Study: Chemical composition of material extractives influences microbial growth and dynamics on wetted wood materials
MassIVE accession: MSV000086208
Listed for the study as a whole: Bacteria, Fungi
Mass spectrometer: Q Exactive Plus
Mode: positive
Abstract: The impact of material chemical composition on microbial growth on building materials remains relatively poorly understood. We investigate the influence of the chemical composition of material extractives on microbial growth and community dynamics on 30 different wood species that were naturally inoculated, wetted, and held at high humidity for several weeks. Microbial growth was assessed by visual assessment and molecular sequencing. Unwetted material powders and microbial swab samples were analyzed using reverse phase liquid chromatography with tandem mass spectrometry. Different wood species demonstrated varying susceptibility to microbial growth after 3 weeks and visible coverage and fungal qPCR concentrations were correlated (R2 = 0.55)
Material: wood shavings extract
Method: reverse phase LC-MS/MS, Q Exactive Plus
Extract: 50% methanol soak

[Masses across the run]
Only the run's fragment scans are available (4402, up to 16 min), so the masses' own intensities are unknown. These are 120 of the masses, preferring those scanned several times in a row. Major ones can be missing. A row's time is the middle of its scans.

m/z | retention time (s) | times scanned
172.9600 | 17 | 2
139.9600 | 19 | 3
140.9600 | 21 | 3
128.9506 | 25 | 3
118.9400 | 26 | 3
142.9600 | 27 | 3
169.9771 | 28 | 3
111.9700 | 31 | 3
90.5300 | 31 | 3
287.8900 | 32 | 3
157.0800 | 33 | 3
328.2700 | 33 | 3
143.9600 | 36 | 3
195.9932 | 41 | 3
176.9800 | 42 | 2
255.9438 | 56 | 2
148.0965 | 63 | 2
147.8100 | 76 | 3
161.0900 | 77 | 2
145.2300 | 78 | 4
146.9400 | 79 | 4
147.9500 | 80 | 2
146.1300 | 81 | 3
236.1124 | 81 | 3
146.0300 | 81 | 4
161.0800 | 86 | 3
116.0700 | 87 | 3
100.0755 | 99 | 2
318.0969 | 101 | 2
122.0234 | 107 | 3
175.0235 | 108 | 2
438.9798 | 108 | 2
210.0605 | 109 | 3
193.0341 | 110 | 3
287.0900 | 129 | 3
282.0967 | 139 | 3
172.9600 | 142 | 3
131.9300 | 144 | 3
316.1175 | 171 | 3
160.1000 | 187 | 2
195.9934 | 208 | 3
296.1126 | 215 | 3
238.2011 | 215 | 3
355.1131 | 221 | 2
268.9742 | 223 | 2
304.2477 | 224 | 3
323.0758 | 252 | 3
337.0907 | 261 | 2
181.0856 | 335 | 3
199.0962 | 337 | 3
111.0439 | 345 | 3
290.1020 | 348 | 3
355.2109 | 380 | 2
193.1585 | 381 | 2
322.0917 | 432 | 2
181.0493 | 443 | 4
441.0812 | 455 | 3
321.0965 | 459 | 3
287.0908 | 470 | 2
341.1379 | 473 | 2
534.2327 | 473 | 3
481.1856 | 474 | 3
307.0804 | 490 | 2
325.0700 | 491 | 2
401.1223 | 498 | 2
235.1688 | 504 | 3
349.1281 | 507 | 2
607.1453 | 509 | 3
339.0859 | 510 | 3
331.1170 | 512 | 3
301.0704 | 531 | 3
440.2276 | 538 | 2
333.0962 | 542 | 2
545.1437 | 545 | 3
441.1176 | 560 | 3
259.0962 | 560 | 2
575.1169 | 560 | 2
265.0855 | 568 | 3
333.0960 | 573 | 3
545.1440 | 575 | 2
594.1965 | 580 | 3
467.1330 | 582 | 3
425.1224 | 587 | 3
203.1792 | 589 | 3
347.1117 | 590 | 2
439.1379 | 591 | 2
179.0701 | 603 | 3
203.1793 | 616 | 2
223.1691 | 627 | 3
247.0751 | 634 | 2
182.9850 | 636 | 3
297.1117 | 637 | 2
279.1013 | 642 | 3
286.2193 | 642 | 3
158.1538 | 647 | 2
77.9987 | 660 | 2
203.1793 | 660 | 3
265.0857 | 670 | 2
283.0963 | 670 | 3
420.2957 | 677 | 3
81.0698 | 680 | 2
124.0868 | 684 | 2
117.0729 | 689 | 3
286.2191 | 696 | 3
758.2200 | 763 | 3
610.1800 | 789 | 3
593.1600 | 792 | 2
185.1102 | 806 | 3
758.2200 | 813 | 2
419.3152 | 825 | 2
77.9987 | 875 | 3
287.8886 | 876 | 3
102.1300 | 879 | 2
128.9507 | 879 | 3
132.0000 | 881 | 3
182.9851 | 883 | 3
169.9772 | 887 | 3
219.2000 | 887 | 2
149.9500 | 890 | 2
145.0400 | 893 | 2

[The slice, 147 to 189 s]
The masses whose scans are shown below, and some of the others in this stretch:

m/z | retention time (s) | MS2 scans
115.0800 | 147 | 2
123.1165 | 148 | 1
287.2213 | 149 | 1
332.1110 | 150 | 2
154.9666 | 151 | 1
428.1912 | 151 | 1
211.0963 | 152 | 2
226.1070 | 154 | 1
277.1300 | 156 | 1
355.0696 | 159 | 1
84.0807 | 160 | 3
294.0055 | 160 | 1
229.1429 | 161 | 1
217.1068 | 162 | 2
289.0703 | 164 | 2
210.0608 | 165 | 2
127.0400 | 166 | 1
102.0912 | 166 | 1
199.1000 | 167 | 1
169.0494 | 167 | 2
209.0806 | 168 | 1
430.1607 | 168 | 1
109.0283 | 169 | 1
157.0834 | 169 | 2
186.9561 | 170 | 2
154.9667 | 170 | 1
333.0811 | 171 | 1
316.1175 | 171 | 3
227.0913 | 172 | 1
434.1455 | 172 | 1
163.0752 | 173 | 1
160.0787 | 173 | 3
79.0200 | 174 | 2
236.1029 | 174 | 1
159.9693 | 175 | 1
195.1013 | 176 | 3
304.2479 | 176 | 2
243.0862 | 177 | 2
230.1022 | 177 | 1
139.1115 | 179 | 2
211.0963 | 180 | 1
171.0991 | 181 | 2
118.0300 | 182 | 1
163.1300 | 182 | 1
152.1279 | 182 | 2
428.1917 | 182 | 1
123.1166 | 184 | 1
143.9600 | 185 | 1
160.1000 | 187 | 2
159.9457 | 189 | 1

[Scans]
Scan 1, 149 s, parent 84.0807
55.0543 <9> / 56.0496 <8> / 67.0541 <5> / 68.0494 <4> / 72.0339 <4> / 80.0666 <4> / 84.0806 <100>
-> Composition C5H10N+; not identified further.
Peak assignments:
  m/z 55.0543 C4H7+ (CH3N lost)
  m/z 56.0496 C3H6N+ (C2H4 lost)
  m/z 67.0541 C5H7+ (NH3 lost)
  m/z 68.0494 C4H6N+ (CH4 lost)
  m/z 84.0806 C5H10N+ (precursor)

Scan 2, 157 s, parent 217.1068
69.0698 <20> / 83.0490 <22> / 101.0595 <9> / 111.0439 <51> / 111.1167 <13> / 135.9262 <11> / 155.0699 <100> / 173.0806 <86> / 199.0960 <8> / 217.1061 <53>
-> Composition C10H17O5+; not identified further.
Peak assignments:
  m/z 69.0698 C5H9+ (C5H8O5 lost)
  m/z 83.0490 C5H7O+ (C5H10O4 lost)
  m/z 101.0595 C5H9O2+ (C5H8O3 lost)
  m/z 111.0439 C6H7O2+ (C4H10O3 lost)
  m/z 111.1167 C8H15+ (C2H2O5 lost)
  m/z 155.0699 C8H11O3+ (C2H6O2 lost)
  m/z 173.0806 C8H13O4+ (C2H4O lost)
  m/z 199.0960 C10H15O4+ (H2O lost)
  m/z 217.1061 C10H17O5+ (precursor)

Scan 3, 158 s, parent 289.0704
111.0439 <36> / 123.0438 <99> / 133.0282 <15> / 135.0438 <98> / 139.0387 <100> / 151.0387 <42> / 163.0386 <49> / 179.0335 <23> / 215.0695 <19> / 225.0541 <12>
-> Ion C15H13O6+, likely [M+H]+ of C15H12O6; structure open.
Chance of each structure for C15H12O6 [M+H]+:
  O=C1c2cc(O)c(O)cc2OCC1c1ccc(O)c(O)c1 (in silico): 0.06
  O=C1c2ccc(O)cc2OCC1c1cc(O)c(O)c(O)c1: 0.05
  O=C1c2cc(O)cc(O)c2OCC1c1ccc(O)c(O)c1: 0.03
  not listed: 0.86
Peak assignments:
  m/z 111.0439 C6H7O2+ (C9H6O4 lost)
  m/z 123.0438 C7H7O2+ (C8H6O4 lost)
  m/z 133.0282 C8H5O2+ (C7H8O4 lost)
  m/z 135.0438 C8H7O2+ (C7H6O4 lost)
  m/z 139.0387 C7H7O3+ (C8H6O3 lost)
  m/z 151.0387 C8H7O3+ (C7H6O3 lost)
  m/z 163.0386 C9H7O3+ (C6H6O3 lost)
  m/z 179.0335 C9H7O4+ (C6H6O2 lost)
  m/z 215.0695 C13H11O3+ (C2H2O3 lost)
  m/z 225.0541 C14H9O3+ (CH2O2 + H2O lost)

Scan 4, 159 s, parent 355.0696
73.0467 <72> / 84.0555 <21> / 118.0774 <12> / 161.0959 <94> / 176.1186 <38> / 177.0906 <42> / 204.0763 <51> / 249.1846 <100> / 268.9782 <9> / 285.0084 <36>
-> Reads as siloxane background ion. A better scan would help confirm this.

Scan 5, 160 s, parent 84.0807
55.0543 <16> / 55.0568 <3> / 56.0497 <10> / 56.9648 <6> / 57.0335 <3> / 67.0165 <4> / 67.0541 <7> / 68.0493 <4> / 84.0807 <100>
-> Composition C5H10N+; not identified further.
Peak assignments:
  m/z 55.0543 C4H7+ (CH3N lost)
  m/z 56.0497 C3H6N+ (C2H4 lost)
  m/z 67.0541 C5H7+ (NH3 lost)
  m/z 68.0493 C4H6N+ (CH4 lost)
  m/z 84.0807 C5H10N+ (precursor)

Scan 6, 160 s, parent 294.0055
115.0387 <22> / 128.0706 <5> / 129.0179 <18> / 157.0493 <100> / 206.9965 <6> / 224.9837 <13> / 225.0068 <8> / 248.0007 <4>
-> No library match. No formula scored well.

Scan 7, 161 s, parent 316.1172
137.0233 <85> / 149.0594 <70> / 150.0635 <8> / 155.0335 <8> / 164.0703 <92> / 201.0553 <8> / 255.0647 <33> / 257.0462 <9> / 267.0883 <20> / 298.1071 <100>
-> Ion C17H18NO5+, likely [M+H]+ of C17H17NO5; structure open.
Peak assignments:
  m/z 137.0233 C7H5O3+ (C10H13NO2 lost)
  m/z 149.0594 C9H9O2+ (C8H9NO3 lost)
  m/z 155.0335 C7H7O4+ (C10H11NO lost)
  m/z 164.0703 C9H10NO2+ (C8H8O3 lost)
  m/z 201.0553 C12H9O3+ (C5H9NO2 lost)
  m/z 255.0647 C15H11O4+ (C2H7NO lost)
  m/z 267.0883 C16H13NO3+•
  m/z 298.1071 C17H16NO4+ (H2O lost)

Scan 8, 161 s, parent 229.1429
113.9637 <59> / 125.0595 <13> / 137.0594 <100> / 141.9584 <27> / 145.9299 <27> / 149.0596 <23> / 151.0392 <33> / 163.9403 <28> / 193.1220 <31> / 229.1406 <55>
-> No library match. No formula scored well. Mass differences fit 2 H2O to 193.1220. By mass alone: 125.0595 C7H9O2+.

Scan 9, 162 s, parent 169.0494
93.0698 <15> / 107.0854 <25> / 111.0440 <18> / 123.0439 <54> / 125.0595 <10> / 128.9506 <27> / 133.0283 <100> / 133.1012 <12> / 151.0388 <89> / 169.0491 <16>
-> Ion C8H9O4+, likely [M+H]+ of C8H8O4; structure open.
Peak assignments:
  m/z 111.0440 C6H7O2+ (C2H2O2 lost)
  m/z 123.0439 C7H7O2+ (CH2O2 lost)
  m/z 125.0595 C7H9O2+ (CO2 lost)
  m/z 133.0283 C8H5O2+ (2 H2O lost)
  m/z 151.0388 C8H7O3+ (H2O lost)
  m/z 169.0491 C8H9O4+ (precursor)

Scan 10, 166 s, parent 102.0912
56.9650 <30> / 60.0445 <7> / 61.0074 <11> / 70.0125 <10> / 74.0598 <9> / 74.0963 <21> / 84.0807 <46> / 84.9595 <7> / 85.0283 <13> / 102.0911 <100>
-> Composition C5H12NO+; not identified further. Likely class: Carboxylic acids and derivatives.
Peak assignments:
  m/z 60.0445 C2H6NO+ (C3H6 lost)
  m/z 74.0598 C3H8NO+ (C2H4 lost)
  m/z 74.0963 C4H12N+ (CO lost)
  m/z 84.0807 C5H10N+ (H2O lost)
  m/z 102.0911 C5H12NO+ (precursor)

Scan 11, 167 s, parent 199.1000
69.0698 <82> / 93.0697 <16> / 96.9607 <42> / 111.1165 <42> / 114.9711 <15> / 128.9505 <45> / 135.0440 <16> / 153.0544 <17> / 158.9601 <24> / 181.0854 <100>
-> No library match. No formula scored well. By mass alone: 111.1165 C8H15+, 93.0697 C7H9+, 69.0698 C5H9+.

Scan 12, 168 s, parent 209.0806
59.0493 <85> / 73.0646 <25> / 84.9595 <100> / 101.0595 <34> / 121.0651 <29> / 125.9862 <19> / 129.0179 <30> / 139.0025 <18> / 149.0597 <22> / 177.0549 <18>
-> Composition C11H13O4+; not identified further.
Chance of each structure for C11H12O4 [M+H]+:
  Sinapaldehyde, COc1cc(C=CC=O)cc(OC)c1O: 0.19
  Methyl ferulate, COC(=O)C=Cc1ccc(O)c(OC)c1: 0.06
  not listed: 0.75
Peak assignments:
  m/z 59.0493 C3H7O+ (C8H6O3 lost)
  m/z 73.0646 C4H9O+ (C7H4O3 lost)
  m/z 101.0595 C5H9O2+ (C6H4O2 lost)
  m/z 121.0651 C8H9O+ (C3H4O3 lost)
  m/z 129.0179 C5H5O4+ (C6H8 lost)
  m/z 149.0597 C9H9O2+ (C2H4O2 lost)
  m/z 177.0549 C10H9O3+ (CH4O lost)

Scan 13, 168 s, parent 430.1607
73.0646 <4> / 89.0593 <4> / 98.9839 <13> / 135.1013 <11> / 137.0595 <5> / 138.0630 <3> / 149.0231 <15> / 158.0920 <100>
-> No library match. Candidate ion formulas, none certain: C16H29N3NaO7S+ 0.13. By mass alone: 158.0920 C6H12N3O2+, 135.1013 C6H15O3+.

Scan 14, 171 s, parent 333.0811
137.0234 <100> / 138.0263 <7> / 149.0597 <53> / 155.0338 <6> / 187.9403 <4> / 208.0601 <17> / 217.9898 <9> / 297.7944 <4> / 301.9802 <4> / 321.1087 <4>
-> Ion formula probably C13H17O10+.
Peak assignments:
  m/z 137.0234 C7H5O3+ (C6H12O7 lost)
  m/z 149.0597 C9H9O2+ (C4H8O8 lost)
  m/z 155.0338 C7H7O4+ (C6H10O6 lost)

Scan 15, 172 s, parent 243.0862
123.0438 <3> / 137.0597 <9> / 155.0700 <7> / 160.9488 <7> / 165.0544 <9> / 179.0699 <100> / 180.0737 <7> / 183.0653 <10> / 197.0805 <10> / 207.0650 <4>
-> Ion C11H15O6+, likely [M+H]+ of C11H14O6; structure open.
Peak assignments:
  m/z 137.0597 C8H9O2+ (C3H6O4 lost)
  m/z 155.0700 C8H11O3+ (C3H4O3 lost)
  m/z 165.0544 C9H9O3+ (C2H6O3 lost)
  m/z 179.0699 C10H11O3+ (CH2O2 + H2O lost)
  m/z 183.0653 C9H11O4+ (C2H4O2 lost)
  m/z 197.0805 C10H13O4+ (CH2O2 lost)

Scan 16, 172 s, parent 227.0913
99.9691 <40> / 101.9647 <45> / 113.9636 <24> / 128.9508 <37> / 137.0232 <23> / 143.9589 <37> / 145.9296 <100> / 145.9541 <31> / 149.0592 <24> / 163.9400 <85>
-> Ion C11H15O5+, likely [M+H]+ of C11H14O5; structure open. Much of the strong signal is not assigned to this ion.

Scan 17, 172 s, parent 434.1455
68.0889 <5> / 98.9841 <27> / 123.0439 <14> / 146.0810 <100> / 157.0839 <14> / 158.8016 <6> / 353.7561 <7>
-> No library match. No formula scored well. By mass alone: 146.0810 C6H12NO3+, 123.0439 C7H7O2+.

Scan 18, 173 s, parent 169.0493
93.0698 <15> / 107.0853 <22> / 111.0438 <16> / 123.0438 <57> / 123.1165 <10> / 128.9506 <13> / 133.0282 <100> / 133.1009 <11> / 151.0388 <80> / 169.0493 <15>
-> Ion C8H9O4+, likely [M+H]+ of C8H8O4; structure open.
Peak assignments:
  m/z 111.0438 C6H7O2+ (C2H2O2 lost)
  m/z 123.0438 C7H7O2+ (CH2O2 lost)
  m/z 133.0282 C8H5O2+ (2 H2O lost)
  m/z 151.0388 C8H7O3+ (H2O lost)
  m/z 169.0493 C8H9O4+ (precursor)

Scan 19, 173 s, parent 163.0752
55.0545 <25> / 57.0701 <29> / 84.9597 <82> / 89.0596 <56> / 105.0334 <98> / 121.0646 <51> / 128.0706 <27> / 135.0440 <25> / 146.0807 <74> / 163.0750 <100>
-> Composition C10H11O2+; not identified further. May be an in-source fragment.

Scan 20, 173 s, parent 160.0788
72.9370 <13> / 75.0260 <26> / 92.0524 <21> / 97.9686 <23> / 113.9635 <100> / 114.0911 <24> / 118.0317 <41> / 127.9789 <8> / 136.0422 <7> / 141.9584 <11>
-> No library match. No formula scored well. Mass differences fit C3H6 to 118.0317. By mass alone: 114.0911 C6H12NO+.

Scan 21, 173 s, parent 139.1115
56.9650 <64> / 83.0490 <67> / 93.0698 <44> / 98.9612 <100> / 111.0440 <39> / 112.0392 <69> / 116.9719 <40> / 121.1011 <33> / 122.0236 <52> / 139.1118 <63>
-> Composition C9H15O+; not identified further.

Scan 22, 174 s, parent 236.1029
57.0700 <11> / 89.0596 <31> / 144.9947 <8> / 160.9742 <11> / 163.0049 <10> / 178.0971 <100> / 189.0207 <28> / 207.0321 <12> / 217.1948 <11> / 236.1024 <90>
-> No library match. No formula scored well. By mass alone: 89.0596 C4H9O2+, 57.0700 C4H9+. Often a marker: 89.0596 (polyethylene glycol unit); isomers are possible.

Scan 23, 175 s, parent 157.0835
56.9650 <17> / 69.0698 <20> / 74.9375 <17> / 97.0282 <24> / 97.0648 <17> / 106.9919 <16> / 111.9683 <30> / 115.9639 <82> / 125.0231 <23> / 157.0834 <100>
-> Ion formula probably C6H14NaO3+. A better scan would help confirm this. Much of the strong signal is not assigned to this ion.

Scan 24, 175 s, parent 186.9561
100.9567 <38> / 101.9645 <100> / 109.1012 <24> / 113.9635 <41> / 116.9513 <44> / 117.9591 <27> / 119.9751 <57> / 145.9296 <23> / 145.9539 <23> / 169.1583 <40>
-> Reads as inorganic or metal-containing ion.

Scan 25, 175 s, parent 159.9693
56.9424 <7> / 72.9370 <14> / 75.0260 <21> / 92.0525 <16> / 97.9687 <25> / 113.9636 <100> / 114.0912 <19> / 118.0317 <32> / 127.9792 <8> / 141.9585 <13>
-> Reads as inorganic or metal-containing ion.

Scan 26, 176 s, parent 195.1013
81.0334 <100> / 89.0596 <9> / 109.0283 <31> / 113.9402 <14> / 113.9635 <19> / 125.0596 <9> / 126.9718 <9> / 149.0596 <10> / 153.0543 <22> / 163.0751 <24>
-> Ion C11H15O3+, likely [M+H]+ of C11H14O3; structure open.
Peak assignments:
  m/z 81.0334 C5H5O+ (C6H10O2 lost)
  m/z 109.0283 C6H5O2+ (C5H10O lost)
  m/z 125.0596 C7H9O2+ (C4H6O lost)
  m/z 149.0596 C9H9O2+ (C2H6O lost)
  m/z 153.0543 C8H9O3+ (C3H6 lost)
  m/z 163.0751 C10H11O2+ (CH4O lost)

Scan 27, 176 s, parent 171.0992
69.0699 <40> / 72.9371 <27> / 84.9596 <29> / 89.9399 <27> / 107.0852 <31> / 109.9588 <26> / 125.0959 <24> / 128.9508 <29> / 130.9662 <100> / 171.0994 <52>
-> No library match. No formula scored well.

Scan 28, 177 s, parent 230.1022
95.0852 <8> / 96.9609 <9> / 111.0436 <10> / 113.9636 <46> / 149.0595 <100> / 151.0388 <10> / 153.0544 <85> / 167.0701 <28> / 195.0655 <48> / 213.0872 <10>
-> Ion C10H16NO5+, likely [M+NH4]+ of C10H12O5; structure open.
Peak assignments:
  m/z 95.0852 C7H11+ (C3H5NO5 lost)
  m/z 111.0436 C6H7O2+ (C4H9NO3 lost)
  m/z 149.0595 C9H9O2+
  m/z 151.0388 C8H7O3+
  m/z 153.0544 C8H9O3+ (C2H7NO2 lost)
  m/z 167.0701 C9H11O3+ (CH5NO2 lost)
  m/z 195.0655 C10H11O4+ (H2O + NH3 lost)

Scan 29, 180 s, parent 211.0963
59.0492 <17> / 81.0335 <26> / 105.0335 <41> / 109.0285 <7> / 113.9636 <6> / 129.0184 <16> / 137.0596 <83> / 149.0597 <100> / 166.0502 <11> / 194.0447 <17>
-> Composition C11H15O4+; not identified further.
Peak assignments:
  m/z 59.0492 C3H7O+ (C8H8O3 lost)
  m/z 81.0335 C5H5O+ (C6H10O3 lost)
  m/z 105.0335 C7H5O+ (C4H10O3 lost)
  m/z 109.0285 C6H5O2+ (C5H10O2 lost)
  m/z 129.0184 C5H5O4+ (C6H10 lost)
  m/z 137.0596 C8H9O2+ (C3H6O2 lost)
  m/z 149.0597 C9H9O2+ (C2H6O2 lost)

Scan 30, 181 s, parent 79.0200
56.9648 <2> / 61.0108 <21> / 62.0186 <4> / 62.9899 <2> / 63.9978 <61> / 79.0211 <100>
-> Composition C2H7OS+; not identified further.
Chance of each structure for C2H6OS [M+H]+:
  Dimethyl sulfoxide, C[S+](C)[O-]: 0.15
  2-Mercaptoethanol, OCCS: 0.07
  methylsulfanyloxymethane, COSC: 0.04
  C=S(C)O: 0.04
  1-sulfanylethanol, CC(O)S: 0.04
  not listed: 0.66
Peak assignments:
  m/z 61.0108 C2H5S+ (H2O lost)
  m/z 79.0211 C2H7OS+ (precursor)

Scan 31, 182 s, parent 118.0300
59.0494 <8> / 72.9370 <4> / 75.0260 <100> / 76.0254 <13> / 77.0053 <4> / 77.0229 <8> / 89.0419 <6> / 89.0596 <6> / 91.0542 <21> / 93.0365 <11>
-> Ion formula probably C4H8NOS+.
Peak assignments:
  m/z 59.0494 C3H7O+ (CHNS lost)
  m/z 75.0260 C3H7S+ (HNCO lost)
  m/z 77.0053 C2H5OS+ (C2H3N lost)

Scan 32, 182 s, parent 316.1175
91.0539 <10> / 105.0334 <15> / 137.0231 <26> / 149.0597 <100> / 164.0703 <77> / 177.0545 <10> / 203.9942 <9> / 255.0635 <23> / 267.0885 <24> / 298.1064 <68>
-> Ion C17H18NO5+, likely [M+H]+ of C17H17NO5; structure open.
Peak assignments:
  m/z 91.0539 C7H7+
  m/z 105.0334 C7H5O+
  m/z 137.0231 C7H5O3+ (C10H13NO2 lost)
  m/z 149.0597 C9H9O2+ (C8H9NO3 lost)
  m/z 164.0703 C9H10NO2+ (C8H8O3 lost)
  m/z 177.0545 C10H9O3+ (C7H9NO2 lost)
  m/z 267.0885 C16H13NO3+•
  m/z 298.1064 C17H16NO4+ (H2O lost)

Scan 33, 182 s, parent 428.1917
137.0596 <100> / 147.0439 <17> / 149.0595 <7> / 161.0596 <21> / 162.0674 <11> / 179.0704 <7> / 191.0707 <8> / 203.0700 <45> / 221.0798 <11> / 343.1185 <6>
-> Ion C20H30NO9+, likely [M+NH4]+ of C20H26O9; structure open.
Chance of each structure for C20H26O9 [M+NH4]+:
  COc1cc(C(O)C(CO)Oc2ccc(C(O)C(O)CO)cc2OC)ccc1O: 0.49
  not listed: 0.51
Peak assignments:
  m/z 137.0596 C8H9O2+
  m/z 147.0439 C9H7O2+
  m/z 149.0595 C9H9O2+
  m/z 161.0596 C10H9O2+
  m/z 162.0674 C10H10O2+•
  m/z 179.0704 C10H11O3+
  m/z 191.0707 C11H11O3+
  m/z 203.0700 C12H11O3+
  m/z 221.0798 C12H13O4+
  m/z 343.1185 C19H19O6+

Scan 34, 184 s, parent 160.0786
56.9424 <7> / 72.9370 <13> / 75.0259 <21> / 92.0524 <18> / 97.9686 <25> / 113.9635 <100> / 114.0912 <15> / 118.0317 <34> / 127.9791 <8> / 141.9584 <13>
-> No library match. No formula scored well. Mass differences fit C3H6 to 118.0317. By mass alone: 114.0912 C6H12NO+.

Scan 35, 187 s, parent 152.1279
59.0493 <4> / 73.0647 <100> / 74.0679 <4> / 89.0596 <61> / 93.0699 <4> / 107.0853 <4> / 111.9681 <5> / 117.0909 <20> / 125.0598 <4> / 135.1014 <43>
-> Tentatively 2-(2-Ethoxyethoxy)ethanol, CCOCCOCCO (C6H14O3, [M+NH4]+). Likely class: Organooxygen compounds.
Chance of each structure for C6H14O3 [M+NH4]+:
  2-(2-Ethoxyethoxy)ethanol, CCOCCOCCO: 0.50
  not listed: 0.50
Peak assignments:
  m/z 59.0493 C3H7O+
  m/z 73.0647 C4H9O+
  m/z 89.0596 C4H9O2+
  m/z 117.0909 C6H13O2+ (H2O + NH3 lost)
  m/z 135.1014 C6H15O3+ (NH3 lost)

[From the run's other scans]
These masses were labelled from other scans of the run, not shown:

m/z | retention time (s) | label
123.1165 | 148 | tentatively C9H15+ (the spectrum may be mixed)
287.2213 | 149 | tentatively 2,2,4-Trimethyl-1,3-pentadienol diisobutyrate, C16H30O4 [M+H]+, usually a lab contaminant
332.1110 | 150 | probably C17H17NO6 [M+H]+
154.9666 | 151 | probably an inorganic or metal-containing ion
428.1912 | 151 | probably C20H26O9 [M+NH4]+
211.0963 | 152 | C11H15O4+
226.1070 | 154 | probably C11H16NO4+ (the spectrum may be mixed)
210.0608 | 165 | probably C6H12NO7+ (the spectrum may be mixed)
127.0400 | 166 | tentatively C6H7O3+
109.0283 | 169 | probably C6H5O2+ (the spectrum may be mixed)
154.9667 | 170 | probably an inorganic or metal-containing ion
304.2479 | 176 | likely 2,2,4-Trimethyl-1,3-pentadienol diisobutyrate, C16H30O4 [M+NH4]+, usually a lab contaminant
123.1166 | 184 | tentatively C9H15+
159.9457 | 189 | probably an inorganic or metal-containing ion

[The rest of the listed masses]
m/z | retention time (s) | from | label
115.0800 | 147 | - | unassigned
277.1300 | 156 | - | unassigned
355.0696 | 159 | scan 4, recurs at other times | probably a siloxane background ion (perhaps background, or a peak's tail)
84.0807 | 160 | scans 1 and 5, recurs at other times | C5H10N+ (perhaps background, or a peak's tail)
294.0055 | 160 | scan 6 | unassigned
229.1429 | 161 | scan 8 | unassigned
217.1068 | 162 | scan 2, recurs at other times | C10H17O5+ (perhaps background, or a peak's tail)
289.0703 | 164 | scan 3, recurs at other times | probably C15H12O6 [M+H]+ (perhaps background, or a peak's tail)
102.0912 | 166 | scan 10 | C5H12NO+
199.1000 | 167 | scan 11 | unassigned
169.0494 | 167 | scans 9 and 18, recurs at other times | probably C8H8O4 [M+H]+ (perhaps background, or a peak's tail)
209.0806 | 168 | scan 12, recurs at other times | C11H13O4+ (perhaps background, or a peak's tail)
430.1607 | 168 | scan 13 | unassigned
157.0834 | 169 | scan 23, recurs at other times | tentatively C6H14NaO3+ (the spectrum may be mixed) (perhaps background, or a peak's tail)
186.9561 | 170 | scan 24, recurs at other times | probably an inorganic or metal-containing ion (perhaps background, or a peak's tail)
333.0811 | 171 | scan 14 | tentatively C13H17O10+
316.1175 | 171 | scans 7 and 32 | probably C17H17NO5 [M+H]+
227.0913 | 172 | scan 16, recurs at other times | probably C11H14O5 [M+H]+ (the spectrum may be mixed) (perhaps background, or a peak's tail)
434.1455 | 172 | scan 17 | unassigned
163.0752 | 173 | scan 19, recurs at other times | probably C10H11O2+ (perhaps background, or a peak's tail)
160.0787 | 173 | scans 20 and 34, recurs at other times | unassigned (perhaps background, or a peak's tail)
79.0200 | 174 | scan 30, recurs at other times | C2H7OS+ (perhaps background, or a peak's tail)
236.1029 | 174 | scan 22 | unassigned
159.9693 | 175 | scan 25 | probably an inorganic or metal-containing ion
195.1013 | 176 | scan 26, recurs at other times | probably C11H14O3 [M+H]+ (perhaps background, or a peak's tail)
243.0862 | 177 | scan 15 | probably C11H14O6 [M+H]+
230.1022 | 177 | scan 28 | probably C10H12O5 [M+NH4]+
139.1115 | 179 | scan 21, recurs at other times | probably C9H15O+ (perhaps background, or a peak's tail)
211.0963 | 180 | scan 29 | C11H15O4+
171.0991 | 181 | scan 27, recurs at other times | unassigned (perhaps background, or a peak's tail)
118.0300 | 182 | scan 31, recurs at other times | tentatively C4H8NOS+ (perhaps background, or a peak's tail)
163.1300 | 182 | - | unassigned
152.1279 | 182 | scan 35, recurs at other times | tentatively 2-(2-Ethoxyethoxy)ethanol, C6H14O3 [M+NH4]+, usually a lab contaminant (perhaps background, or a peak's tail)
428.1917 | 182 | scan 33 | probably C20H26O9 [M+NH4]+
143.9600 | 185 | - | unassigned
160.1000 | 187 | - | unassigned